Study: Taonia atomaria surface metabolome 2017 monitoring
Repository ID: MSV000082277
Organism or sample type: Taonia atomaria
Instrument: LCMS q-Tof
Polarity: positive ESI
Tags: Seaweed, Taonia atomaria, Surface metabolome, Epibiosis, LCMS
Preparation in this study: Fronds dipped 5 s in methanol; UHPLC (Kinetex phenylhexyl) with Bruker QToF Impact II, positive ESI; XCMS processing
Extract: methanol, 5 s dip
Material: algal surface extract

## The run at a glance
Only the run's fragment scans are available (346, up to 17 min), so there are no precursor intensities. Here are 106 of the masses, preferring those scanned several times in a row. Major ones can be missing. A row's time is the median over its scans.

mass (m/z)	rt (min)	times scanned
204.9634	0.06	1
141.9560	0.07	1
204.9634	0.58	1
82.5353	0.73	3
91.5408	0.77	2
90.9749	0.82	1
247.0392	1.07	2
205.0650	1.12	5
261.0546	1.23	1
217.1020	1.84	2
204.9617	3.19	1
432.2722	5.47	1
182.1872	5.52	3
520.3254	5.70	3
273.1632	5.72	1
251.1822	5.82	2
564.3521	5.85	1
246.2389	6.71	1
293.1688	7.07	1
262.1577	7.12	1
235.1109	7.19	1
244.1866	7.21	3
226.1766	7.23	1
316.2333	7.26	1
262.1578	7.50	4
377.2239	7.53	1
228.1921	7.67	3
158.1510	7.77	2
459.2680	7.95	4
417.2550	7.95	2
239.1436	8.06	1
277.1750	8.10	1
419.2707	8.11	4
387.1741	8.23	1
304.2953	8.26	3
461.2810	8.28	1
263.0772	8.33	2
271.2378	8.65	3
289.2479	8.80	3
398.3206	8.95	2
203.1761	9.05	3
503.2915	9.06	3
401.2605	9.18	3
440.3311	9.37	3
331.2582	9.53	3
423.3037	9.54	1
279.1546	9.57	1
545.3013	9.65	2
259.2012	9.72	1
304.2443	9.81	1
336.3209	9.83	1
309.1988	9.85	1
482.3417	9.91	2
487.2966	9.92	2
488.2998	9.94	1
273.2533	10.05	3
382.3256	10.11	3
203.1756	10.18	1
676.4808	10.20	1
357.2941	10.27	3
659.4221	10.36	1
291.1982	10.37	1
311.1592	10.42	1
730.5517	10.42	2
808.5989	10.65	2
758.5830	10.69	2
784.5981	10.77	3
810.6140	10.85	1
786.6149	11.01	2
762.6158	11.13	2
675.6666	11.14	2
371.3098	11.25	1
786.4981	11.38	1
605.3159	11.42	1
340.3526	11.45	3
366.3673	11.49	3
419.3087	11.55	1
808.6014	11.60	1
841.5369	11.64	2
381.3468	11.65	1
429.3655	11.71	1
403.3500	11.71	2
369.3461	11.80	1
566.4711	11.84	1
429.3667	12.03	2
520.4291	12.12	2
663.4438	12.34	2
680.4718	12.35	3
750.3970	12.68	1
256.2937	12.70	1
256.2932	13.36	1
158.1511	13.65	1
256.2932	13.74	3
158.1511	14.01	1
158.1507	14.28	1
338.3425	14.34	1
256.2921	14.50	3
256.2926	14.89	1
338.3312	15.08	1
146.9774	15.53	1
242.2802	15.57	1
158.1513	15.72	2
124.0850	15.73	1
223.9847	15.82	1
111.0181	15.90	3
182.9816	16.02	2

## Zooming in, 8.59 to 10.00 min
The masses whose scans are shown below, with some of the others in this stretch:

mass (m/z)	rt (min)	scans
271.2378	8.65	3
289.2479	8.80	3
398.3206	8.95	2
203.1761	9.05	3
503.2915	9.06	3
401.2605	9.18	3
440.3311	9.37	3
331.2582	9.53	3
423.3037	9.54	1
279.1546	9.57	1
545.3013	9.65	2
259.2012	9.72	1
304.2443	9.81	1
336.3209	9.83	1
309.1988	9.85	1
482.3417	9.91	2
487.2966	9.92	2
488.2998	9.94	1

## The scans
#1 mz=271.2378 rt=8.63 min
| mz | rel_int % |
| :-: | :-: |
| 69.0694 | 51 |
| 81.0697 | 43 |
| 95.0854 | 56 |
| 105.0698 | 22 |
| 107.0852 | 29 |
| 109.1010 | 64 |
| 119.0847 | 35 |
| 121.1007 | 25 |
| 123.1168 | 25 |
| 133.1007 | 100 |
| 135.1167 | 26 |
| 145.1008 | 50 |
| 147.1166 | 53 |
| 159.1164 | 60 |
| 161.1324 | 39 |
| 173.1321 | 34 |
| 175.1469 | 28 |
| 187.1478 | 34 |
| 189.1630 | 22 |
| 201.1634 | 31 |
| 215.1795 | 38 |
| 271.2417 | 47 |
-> Ion formula probably C20H31+.
Peak formulas, by exact mass:
  69.0694 C5H9+
  81.0697 C6H9+
  95.0854 C7H11+
  105.0698 C8H9+
  107.0852 C8H11+
  109.1010 C8H13+
  119.0847 C9H11+
  121.1007 C9H13+
  123.1168 C9H15+
  133.1007 C10H13+
  135.1167 C10H15+
  145.1008 C11H13+
  147.1166 C11H15+
  159.1164 C12H15+
  161.1324 C12H17+
  173.1321 C13H17+ (loss of C7H14)
  175.1469 C13H19+ (loss of C7H12)
  187.1478 C14H19+ (loss of C6H12)
  189.1630 C14H21+ (loss of C6H10)
  201.1634 C15H21+ (loss of C5H10)
  215.1795 C16H23+ (loss of C4H8)
  271.2417 C20H31+ (precursor)

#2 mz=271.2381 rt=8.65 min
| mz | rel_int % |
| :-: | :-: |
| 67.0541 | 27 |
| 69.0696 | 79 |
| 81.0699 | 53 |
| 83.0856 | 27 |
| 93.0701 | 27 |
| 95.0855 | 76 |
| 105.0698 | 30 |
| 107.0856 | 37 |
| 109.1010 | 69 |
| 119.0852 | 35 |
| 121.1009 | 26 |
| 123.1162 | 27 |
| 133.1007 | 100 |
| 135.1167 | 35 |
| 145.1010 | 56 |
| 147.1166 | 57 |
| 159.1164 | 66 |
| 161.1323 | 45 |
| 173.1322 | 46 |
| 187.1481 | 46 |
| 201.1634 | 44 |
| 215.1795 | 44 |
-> Ion formula probably C20H31+.
Peak formulas, by exact mass:
  67.0541 C5H7+
  69.0696 C5H9+
  81.0699 C6H9+
  83.0856 C6H11+
  93.0701 C7H9+
  95.0855 C7H11+
  105.0698 C8H9+
  107.0856 C8H11+
  109.1010 C8H13+
  119.0852 C9H11+
  121.1009 C9H13+
  123.1162 C9H15+
  133.1007 C10H13+
  135.1167 C10H15+
  145.1010 C11H13+
  147.1166 C11H15+
  159.1164 C12H15+
  161.1323 C12H17+
  173.1322 C13H17+ (loss of C7H14)
  187.1481 C14H19+ (loss of C6H12)
  201.1634 C15H21+ (loss of C5H10)
  215.1795 C16H23+ (loss of C4H8)

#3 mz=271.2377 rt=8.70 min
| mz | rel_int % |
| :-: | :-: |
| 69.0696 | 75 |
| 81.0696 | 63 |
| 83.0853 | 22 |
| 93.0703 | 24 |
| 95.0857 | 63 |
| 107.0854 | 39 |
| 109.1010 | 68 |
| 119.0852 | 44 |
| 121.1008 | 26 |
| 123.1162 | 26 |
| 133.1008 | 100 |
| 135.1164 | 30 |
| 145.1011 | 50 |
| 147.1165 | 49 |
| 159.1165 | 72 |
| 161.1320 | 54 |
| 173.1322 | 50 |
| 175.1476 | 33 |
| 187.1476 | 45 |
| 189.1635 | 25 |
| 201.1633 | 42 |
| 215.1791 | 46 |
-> Ion formula probably C20H31+.
Peak formulas, by exact mass:
  69.0696 C5H9+
  81.0696 C6H9+
  83.0853 C6H11+
  93.0703 C7H9+
  95.0857 C7H11+
  107.0854 C8H11+
  109.1010 C8H13+
  119.0852 C9H11+
  121.1008 C9H13+
  123.1162 C9H15+
  133.1008 C10H13+
  135.1164 C10H15+
  145.1011 C11H13+
  147.1165 C11H15+
  159.1165 C12H15+
  161.1320 C12H17+
  173.1322 C13H17+ (loss of C7H14)
  175.1476 C13H19+ (loss of C7H12)
  187.1476 C14H19+ (loss of C6H12)
  189.1635 C14H21+ (loss of C6H10)
  201.1633 C15H21+ (loss of C5H10)
  215.1791 C16H23+ (loss of C4H8)

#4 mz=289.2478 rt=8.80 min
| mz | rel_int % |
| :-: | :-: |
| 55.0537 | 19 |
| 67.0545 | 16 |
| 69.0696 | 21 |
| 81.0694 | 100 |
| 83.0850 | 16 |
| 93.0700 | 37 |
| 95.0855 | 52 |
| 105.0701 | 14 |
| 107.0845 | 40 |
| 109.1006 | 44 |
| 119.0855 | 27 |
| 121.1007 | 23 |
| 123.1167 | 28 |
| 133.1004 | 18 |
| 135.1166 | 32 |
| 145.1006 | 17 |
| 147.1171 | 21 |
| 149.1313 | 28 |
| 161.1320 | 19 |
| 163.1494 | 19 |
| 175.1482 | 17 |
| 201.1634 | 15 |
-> Ion formula probably C20H33O+.
Peak formulas, by exact mass:
  55.0537 C4H7+
  67.0545 C5H7+
  69.0696 C5H9+
  81.0694 C6H9+
  83.0850 C6H11+
  93.0700 C7H9+
  95.0855 C7H11+
  105.0701 C8H9+
  107.0845 C8H11+
  109.1006 C8H13+
  119.0855 C9H11+
  121.1007 C9H13+
  123.1167 C9H15+
  133.1004 C10H13+
  135.1166 C10H15+
  145.1006 C11H13+
  147.1171 C11H15+
  161.1320 C12H17+
  175.1482 C13H19+
  201.1634 C15H21+ (loss of C5H12O)

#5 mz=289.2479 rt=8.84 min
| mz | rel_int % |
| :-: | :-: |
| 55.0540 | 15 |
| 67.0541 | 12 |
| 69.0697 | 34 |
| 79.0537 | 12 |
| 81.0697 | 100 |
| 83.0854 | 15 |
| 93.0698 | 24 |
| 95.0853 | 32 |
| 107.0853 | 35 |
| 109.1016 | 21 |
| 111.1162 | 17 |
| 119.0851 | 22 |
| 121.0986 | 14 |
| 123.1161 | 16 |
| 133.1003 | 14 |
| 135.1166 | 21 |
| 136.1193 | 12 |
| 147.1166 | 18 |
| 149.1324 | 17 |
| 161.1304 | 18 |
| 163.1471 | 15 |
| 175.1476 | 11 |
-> Ion formula probably C20H33O+.
Peak formulas, by exact mass:
  55.0540 C4H7+
  67.0541 C5H7+
  69.0697 C5H9+
  79.0537 C6H7+
  81.0697 C6H9+
  83.0854 C6H11+
  93.0698 C7H9+
  95.0853 C7H11+
  107.0853 C8H11+
  109.1016 C8H13+
  111.1162 C8H15+
  119.0851 C9H11+
  123.1161 C9H15+
  133.1003 C10H13+
  135.1166 C10H15+
  147.1166 C11H15+
  149.1324 C11H17+
  163.1471 C12H19+
  175.1476 C13H19+

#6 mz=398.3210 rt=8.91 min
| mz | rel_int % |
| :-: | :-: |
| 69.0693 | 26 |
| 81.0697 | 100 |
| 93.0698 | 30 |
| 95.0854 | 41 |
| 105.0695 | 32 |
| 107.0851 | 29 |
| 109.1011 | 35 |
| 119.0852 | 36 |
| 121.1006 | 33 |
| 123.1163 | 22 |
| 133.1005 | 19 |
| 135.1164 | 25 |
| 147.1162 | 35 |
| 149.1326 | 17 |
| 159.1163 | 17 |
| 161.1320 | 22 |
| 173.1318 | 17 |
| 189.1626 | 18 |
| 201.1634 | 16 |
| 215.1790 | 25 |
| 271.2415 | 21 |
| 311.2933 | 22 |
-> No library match. Candidate ion formulas, none certain: C23H44NO4+ 0.54. Assuming C23H44NO4+: assigned ions: 311.2933 C20H39O2+, 271.2415 C20H31+, 215.1790 C16H23+, 201.1634 C15H21+, 189.1626 C14H21+, 173.1318 C13H17+, 161.1320 C12H17+, 159.1163 C12H15+, 149.1326 C11H17+, 147.1162 C11H15+, 135.1164 C10H15+, 133.1005 C10H13+, 123.1163 C9H15+, 121.1006 C9H13+, 119.0852 C9H11+, 109.1011 C8H13+, 107.0851 C8H11+, 105.0695 C8H9+, 95.0854 C7H11+, 93.0698 C7H9+, 81.0697 C6H9+, 69.0693 C5H9+.

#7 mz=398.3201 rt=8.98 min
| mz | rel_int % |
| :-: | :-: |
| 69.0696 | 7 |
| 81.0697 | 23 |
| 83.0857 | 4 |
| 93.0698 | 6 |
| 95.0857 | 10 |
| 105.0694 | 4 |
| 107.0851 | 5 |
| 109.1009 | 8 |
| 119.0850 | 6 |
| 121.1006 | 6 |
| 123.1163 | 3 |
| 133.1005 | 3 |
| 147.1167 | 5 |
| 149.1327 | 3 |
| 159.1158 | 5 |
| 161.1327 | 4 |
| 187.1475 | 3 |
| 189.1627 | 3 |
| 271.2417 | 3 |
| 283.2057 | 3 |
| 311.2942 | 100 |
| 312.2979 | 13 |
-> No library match. No confident formula. By mass alone: 147.1167 C11H15+, 121.1006 C9H13+, 119.0850 C9H11+, 109.1009 C8H13+, 95.0857 C7H11+, 93.0698 C7H9+, 81.0697 C6H9+, 69.0696 C5H9+.

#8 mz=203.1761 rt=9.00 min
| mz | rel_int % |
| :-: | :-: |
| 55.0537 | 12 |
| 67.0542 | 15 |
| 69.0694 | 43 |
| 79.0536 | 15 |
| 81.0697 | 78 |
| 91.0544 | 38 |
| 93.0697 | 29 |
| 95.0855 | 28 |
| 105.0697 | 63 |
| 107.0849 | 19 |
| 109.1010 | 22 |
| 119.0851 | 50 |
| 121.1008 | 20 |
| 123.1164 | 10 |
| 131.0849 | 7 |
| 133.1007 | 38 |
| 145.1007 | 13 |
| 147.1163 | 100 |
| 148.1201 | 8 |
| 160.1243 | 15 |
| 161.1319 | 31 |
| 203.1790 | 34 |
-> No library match. No confident formula. By mass alone: 123.1164 C9H15+, 109.1010 C8H13+, 95.0855 C7H11+, 81.0697 C6H9+, 69.0694 C5H9+, 67.0542 C5H7+, 55.0537 C4H7+.

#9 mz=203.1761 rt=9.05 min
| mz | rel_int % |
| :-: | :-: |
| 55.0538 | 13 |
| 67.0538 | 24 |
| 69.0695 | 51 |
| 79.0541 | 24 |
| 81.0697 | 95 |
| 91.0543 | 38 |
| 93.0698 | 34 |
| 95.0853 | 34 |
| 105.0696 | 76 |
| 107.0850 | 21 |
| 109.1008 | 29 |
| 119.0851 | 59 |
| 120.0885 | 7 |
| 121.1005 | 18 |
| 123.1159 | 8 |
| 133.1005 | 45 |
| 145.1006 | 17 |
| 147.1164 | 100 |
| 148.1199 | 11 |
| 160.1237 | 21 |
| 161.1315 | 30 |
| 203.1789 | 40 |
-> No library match. No confident formula. Neutral losses: C3H6 to 161.1315. By mass alone: 123.1159 C9H15+, 109.1008 C8H13+, 95.0853 C7H11+, 81.0697 C6H9+, 69.0695 C5H9+, 67.0538 C5H7+, 55.0538 C4H7+.

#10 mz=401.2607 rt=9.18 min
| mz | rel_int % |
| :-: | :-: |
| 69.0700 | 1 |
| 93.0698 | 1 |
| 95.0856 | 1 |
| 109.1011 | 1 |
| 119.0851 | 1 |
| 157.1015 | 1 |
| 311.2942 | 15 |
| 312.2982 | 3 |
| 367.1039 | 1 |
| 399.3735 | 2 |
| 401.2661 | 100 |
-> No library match. No confident formula. By mass alone: 95.0856 C7H11+, 93.0698 C7H9+.

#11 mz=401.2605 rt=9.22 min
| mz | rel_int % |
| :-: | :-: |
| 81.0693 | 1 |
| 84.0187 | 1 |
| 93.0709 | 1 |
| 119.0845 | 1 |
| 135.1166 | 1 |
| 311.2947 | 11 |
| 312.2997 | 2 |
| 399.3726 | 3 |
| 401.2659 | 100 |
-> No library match. No confident formula. By mass alone: 135.1166 C10H15+, 81.0693 C6H9+.

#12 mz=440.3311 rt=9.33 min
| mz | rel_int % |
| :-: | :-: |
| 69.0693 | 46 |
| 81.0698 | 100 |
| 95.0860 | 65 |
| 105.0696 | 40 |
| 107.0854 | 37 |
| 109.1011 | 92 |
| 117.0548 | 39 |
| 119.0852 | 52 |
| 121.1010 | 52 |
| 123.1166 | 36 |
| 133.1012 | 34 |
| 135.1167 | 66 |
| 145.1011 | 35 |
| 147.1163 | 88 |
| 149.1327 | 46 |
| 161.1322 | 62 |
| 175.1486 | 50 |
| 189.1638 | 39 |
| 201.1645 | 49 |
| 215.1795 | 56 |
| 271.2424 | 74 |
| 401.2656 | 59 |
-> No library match. Candidate ion formulas, none certain: C25H46NO5+ 0.25. By mass alone: 161.1322 C12H17+, 149.1327 C11H17+, 147.1163 C11H15+, 145.1011 C11H13+, 135.1167 C10H15+, 133.1012 C10H13+, 123.1166 C9H15+, 121.1010 C9H13+, 119.0852 C9H11+, 117.0548 C5H9O3+, 109.1011 C8H13+, 107.0854 C8H11+, 105.0696 C8H9+, 95.0860 C7H11+, 81.0698 C6H9+, 69.0693 C5H9+.

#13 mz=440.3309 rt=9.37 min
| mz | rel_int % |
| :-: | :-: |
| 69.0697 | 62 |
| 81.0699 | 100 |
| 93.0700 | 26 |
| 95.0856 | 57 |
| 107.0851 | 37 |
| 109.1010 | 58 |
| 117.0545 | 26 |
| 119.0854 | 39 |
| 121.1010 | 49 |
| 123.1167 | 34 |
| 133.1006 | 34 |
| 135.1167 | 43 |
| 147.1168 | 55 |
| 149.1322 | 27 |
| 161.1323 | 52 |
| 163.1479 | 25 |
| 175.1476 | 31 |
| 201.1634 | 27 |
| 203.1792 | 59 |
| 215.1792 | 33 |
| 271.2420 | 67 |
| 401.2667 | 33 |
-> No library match. No confident formula. By mass alone: 163.1479 C12H19+, 161.1323 C12H17+, 149.1322 C11H17+, 147.1168 C11H15+, 135.1167 C10H15+, 133.1006 C10H13+, 123.1167 C9H15+, 121.1010 C9H13+, 119.0854 C9H11+, 117.0545 C5H9O3+, 109.1010 C8H13+, 107.0851 C8H11+, 95.0856 C7H11+, 93.0700 C7H9+, 81.0699 C6H9+, 69.0697 C5H9+.

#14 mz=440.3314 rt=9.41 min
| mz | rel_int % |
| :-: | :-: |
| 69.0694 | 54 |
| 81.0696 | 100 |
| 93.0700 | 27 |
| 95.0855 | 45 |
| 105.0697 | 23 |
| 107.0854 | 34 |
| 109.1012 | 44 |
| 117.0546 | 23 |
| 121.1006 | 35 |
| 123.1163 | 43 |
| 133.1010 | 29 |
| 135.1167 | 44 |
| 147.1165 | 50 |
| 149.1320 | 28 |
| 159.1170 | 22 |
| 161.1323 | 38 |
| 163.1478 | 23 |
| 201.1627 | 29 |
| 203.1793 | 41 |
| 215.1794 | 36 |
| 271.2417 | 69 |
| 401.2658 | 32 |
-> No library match. Candidate ion formulas, none certain: C25H46NO5+ 0.26; C29H46NS+ 0.10. By mass alone: 163.1478 C12H19+, 161.1323 C12H17+, 159.1170 C12H15+, 149.1320 C11H17+, 147.1165 C11H15+, 135.1167 C10H15+, 133.1010 C10H13+, 123.1163 C9H15+, 121.1006 C9H13+, 117.0546 C5H9O3+, 109.1012 C8H13+, 107.0854 C8H11+, 105.0697 C8H9+, 95.0855 C7H11+, 93.0700 C7H9+, 81.0696 C6H9+, 69.0694 C5H9+.

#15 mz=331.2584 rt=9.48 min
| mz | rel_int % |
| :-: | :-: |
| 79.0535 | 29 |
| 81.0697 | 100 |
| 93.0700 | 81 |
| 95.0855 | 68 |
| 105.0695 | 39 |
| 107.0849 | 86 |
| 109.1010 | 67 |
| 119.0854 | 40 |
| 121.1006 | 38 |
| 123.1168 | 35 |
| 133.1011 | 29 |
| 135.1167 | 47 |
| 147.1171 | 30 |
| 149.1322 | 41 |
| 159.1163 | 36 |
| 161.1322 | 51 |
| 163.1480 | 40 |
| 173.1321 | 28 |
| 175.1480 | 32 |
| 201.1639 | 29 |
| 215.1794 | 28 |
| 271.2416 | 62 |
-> Ion C22H35O2+, likely [M+H]+ of C22H34O2; structure open.
Peak formulas, by exact mass:
  79.0535 C6H7+
  81.0697 C6H9+
  93.0700 C7H9+
  95.0855 C7H11+
  105.0695 C8H9+
  107.0849 C8H11+
  109.1010 C8H13+
  119.0854 C9H11+
  121.1006 C9H13+
  123.1168 C9H15+
  133.1011 C10H13+
  135.1167 C10H15+
  147.1171 C11H15+
  149.1322 C11H17+
  159.1163 C12H15+
  161.1322 C12H17+
  163.1480 C12H19+
  173.1321 C13H17+
  175.1480 C13H19+
  201.1639 C15H21+
  215.1794 C16H23+
  271.2416 C20H31+ (loss of C2H4O2)

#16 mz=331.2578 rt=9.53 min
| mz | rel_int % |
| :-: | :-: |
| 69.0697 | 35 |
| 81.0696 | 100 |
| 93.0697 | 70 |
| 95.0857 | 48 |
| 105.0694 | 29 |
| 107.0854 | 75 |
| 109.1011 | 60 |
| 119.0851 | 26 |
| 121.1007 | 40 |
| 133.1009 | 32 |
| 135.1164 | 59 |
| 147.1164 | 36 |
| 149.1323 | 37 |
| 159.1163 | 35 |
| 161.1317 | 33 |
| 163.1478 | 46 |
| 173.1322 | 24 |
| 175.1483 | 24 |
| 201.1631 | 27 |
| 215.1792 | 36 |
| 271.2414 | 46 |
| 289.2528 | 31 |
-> Ion C22H35O2+, likely [M+H]+ of C22H34O2; structure open.
Peak formulas, by exact mass:
  69.0697 C5H9+
  81.0696 C6H9+
  93.0697 C7H9+
  95.0857 C7H11+
  105.0694 C8H9+
  107.0854 C8H11+
  109.1011 C8H13+
  119.0851 C9H11+
  121.1007 C9H13+
  133.1009 C10H13+
  135.1164 C10H15+
  147.1164 C11H15+
  149.1323 C11H17+
  159.1163 C12H15+
  161.1317 C12H17+
  163.1478 C12H19+
  173.1322 C13H17+
  175.1483 C13H19+
  201.1631 C15H21+
  215.1792 C16H23+
  271.2414 C20H31+ (loss of C2H4O2)
  289.2528 C20H33O+ (loss of C2H2O)

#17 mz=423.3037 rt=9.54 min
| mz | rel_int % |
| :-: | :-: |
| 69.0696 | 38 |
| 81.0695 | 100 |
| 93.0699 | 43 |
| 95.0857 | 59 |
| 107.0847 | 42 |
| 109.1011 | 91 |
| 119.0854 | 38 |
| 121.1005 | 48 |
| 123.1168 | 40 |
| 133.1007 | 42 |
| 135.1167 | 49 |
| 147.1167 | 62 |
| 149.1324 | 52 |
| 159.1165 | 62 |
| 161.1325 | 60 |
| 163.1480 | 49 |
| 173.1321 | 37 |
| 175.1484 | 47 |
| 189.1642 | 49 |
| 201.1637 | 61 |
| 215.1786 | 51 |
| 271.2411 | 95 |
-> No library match. No confident formula. By mass alone: 173.1321 C13H17+, 163.1480 C12H19+, 161.1325 C12H17+, 159.1165 C12H15+, 149.1324 C11H17+, 147.1167 C11H15+, 135.1167 C10H15+, 133.1007 C10H13+, 123.1168 C9H15+, 121.1005 C9H13+, 119.0854 C9H11+, 109.1011 C8H13+, 107.0847 C8H11+, 95.0857 C7H11+, 93.0699 C7H9+, 81.0695 C6H9+, 69.0696 C5H9+.

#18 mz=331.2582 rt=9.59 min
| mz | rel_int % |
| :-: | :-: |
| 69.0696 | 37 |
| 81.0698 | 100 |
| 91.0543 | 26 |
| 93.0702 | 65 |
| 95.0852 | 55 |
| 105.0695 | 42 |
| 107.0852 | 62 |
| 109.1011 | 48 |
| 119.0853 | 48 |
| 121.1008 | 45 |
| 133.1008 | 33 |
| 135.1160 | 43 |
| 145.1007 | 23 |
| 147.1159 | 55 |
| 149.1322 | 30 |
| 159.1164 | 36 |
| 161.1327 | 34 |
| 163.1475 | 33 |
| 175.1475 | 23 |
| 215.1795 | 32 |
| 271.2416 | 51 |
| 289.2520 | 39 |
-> Ion C22H35O2+, likely [M+H]+ of C22H34O2; structure open.
Peak formulas, by exact mass:
  69.0696 C5H9+
  81.0698 C6H9+
  91.0543 C7H7+
  93.0702 C7H9+
  95.0852 C7H11+
  105.0695 C8H9+
  107.0852 C8H11+
  109.1011 C8H13+
  119.0853 C9H11+
  121.1008 C9H13+
  133.1008 C10H13+
  135.1160 C10H15+
  145.1007 C11H13+
  147.1159 C11H15+
  149.1322 C11H17+
  159.1164 C12H15+
  161.1327 C12H17+
  163.1475 C12H19+
  175.1475 C13H19+
  215.1795 C16H23+
  271.2416 C20H31+ (loss of C2H4O2)
  289.2520 C20H33O+ (loss of C2H2O)

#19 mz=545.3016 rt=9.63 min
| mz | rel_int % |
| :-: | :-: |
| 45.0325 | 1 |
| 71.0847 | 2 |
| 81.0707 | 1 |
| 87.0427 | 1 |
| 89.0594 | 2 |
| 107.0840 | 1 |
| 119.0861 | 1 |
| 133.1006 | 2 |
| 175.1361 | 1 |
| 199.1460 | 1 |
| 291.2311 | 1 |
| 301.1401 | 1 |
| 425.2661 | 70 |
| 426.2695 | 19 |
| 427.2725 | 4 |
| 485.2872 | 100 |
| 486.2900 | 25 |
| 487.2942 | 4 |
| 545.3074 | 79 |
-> Ion formula probably C29H46NaO8+.
Ranked candidates for C29H46O8 [M+Na]+:
  COC(=O)CCC(C)C1CCC2C3C(O)C(O)C4CC(OC(C)=O)CCC4(C)C3CC(OC(C)=O)C12C (14%)
  COCOC1CCC2(C)C(C1)CC(OC(C)=O)C1C2CC(OC(C)=O)C2(C)C1CCC2C1(C)OCCO1 (6%)
  COC(=O)CCC(C)C1CCC2C3C(OC(C)=O)CC4CC(O)CC(O)C4(C)C3CC(OC(C)=O)C12C (5%)
  COC(=O)CCC(C)C1(O)CCC2C3C(OC(C)=O)CC4(O)CC(OC(C)=O)CCC4(C)C3CCC21C (4%)
  other (71%)
Peak formulas, by exact mass:
  485.2872 C27H42NaO6+ (loss of C2H4O2)
  545.3074 C29H46NaO8+ (precursor)

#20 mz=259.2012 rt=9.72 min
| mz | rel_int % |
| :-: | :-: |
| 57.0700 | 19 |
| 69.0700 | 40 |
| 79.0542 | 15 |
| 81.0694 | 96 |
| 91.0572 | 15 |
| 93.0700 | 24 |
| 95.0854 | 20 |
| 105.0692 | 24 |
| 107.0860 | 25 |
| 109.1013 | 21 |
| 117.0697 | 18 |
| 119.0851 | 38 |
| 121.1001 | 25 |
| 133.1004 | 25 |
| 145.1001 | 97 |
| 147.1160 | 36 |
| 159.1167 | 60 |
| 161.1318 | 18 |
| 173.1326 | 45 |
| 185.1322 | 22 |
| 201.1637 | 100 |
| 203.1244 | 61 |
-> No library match. No confident formula. By mass alone: 109.1013 C8H13+, 95.0854 C7H11+, 81.0694 C6H9+, 69.0700 C5H9+, 57.0700 C4H9+.

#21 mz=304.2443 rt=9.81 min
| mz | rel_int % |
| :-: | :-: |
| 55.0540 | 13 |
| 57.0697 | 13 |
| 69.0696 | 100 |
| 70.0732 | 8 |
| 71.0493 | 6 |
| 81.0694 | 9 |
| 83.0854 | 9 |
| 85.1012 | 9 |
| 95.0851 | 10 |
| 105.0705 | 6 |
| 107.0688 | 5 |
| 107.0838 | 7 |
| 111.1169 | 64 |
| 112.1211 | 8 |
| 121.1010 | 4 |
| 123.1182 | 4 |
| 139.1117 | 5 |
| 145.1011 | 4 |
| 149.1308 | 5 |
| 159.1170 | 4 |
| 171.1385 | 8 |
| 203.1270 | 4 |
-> Ion C16H34NO4+, likely [M+NH4]+ of C16H30O4; structure open.
Peak formulas, by exact mass:
  55.0540 C4H7+
  57.0697 C4H9+
  69.0696 C5H9+
  71.0493 C4H7O+
  81.0694 C6H9+
  83.0854 C6H11+
  85.1012 C6H13+
  95.0851 C7H11+
  105.0705 C8H9+
  111.1169 C8H15+
  121.1010 C9H13+
  139.1117 C9H15O+
  171.1385 C10H19O2+
  203.1270 C10H19O4+

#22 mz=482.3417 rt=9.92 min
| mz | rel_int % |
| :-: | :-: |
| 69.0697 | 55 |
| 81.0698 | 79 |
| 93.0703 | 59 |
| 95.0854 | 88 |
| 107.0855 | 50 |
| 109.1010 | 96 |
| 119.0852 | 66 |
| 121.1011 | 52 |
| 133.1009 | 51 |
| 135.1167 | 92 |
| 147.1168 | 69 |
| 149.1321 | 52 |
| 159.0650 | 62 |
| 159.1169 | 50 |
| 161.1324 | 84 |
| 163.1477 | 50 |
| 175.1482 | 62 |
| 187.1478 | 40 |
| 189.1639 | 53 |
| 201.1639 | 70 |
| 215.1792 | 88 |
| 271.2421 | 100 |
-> Ion C27H48NO6+, likely [M+NH4]+ of C27H44O6; structure open. Class: Prenol lipids.
Peak formulas, by exact mass:
  69.0697 C5H9+
  81.0698 C6H9+
  93.0703 C7H9+
  95.0854 C7H11+
  107.0855 C8H11+
  109.1010 C8H13+
  119.0852 C9H11+
  121.1011 C9H13+
  133.1009 C10H13+
  135.1167 C10H15+
  147.1168 C11H15+
  149.1321 C11H17+
  159.0650 C7H11O4+
  159.1169 C12H15+
  161.1324 C12H17+
  163.1477 C12H19+
  175.1482 C13H19+
  187.1478 C14H19+
  189.1639 C14H21+
  201.1639 C15H21+
  215.1792 C16H23+
  271.2421 C20H31+

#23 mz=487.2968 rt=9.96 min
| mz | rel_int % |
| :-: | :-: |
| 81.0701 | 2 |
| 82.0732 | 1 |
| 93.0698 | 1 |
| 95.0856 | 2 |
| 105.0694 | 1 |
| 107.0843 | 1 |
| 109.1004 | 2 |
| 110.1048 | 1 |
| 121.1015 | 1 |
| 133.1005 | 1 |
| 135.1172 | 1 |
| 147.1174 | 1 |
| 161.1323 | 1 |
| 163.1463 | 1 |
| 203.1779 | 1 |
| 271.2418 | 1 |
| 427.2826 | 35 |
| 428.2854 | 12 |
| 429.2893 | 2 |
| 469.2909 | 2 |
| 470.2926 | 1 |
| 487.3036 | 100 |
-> Appears at about the same time as scan 22, and the two masses fit one molecule, C27H44O6, as [M+NH4]+ there and [M+Na]+ here. That would make the ion C27H44NaO6+.
Peak formulas, by exact mass:
  81.0701 C6H9+
  95.0856 C7H11+
  109.1004 C8H13+
  427.2826 C25H40NaO4+ (loss of C2H4O2)
  469.2909 C27H42NaO5+ (loss of H2O)
  487.3036 C27H44NaO6+ (precursor)

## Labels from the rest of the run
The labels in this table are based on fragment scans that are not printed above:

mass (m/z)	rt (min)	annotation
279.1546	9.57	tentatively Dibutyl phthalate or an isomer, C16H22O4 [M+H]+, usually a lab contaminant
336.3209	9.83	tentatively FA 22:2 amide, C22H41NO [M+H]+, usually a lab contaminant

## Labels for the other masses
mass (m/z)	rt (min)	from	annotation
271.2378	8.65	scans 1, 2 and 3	tentatively C20H31+
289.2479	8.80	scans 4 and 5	tentatively C20H33O+
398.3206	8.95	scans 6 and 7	unlabelled
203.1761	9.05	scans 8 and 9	unlabelled
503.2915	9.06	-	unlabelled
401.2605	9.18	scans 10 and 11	unlabelled
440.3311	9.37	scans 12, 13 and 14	unlabelled
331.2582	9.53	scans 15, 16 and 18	probably C22H34O2 [M+H]+
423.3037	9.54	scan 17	unlabelled
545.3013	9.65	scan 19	tentatively C29H46NaO8+
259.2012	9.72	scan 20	unlabelled
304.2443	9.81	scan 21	probably C16H30O4 [M+NH4]+
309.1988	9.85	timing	probably [M+Na]+ of the molecule that gives 304.2443 (C16H30O4)
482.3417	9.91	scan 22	probably C27H44O6 [M+NH4]+
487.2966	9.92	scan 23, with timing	probably [M+Na]+ of the molecule that gives 482.3417 (C27H44O6)
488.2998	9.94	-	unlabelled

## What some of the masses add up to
- At 9.81 min, 2 masses probably come from one molecule, C16H30O4: 304.2443 [M+NH4]+ and 309.1988 [M+Na]+.
- At 9.91 min, 2 masses probably come from one molecule, C27H44O6: 482.3417 [M+NH4]+ and 487.2966 [M+Na]+.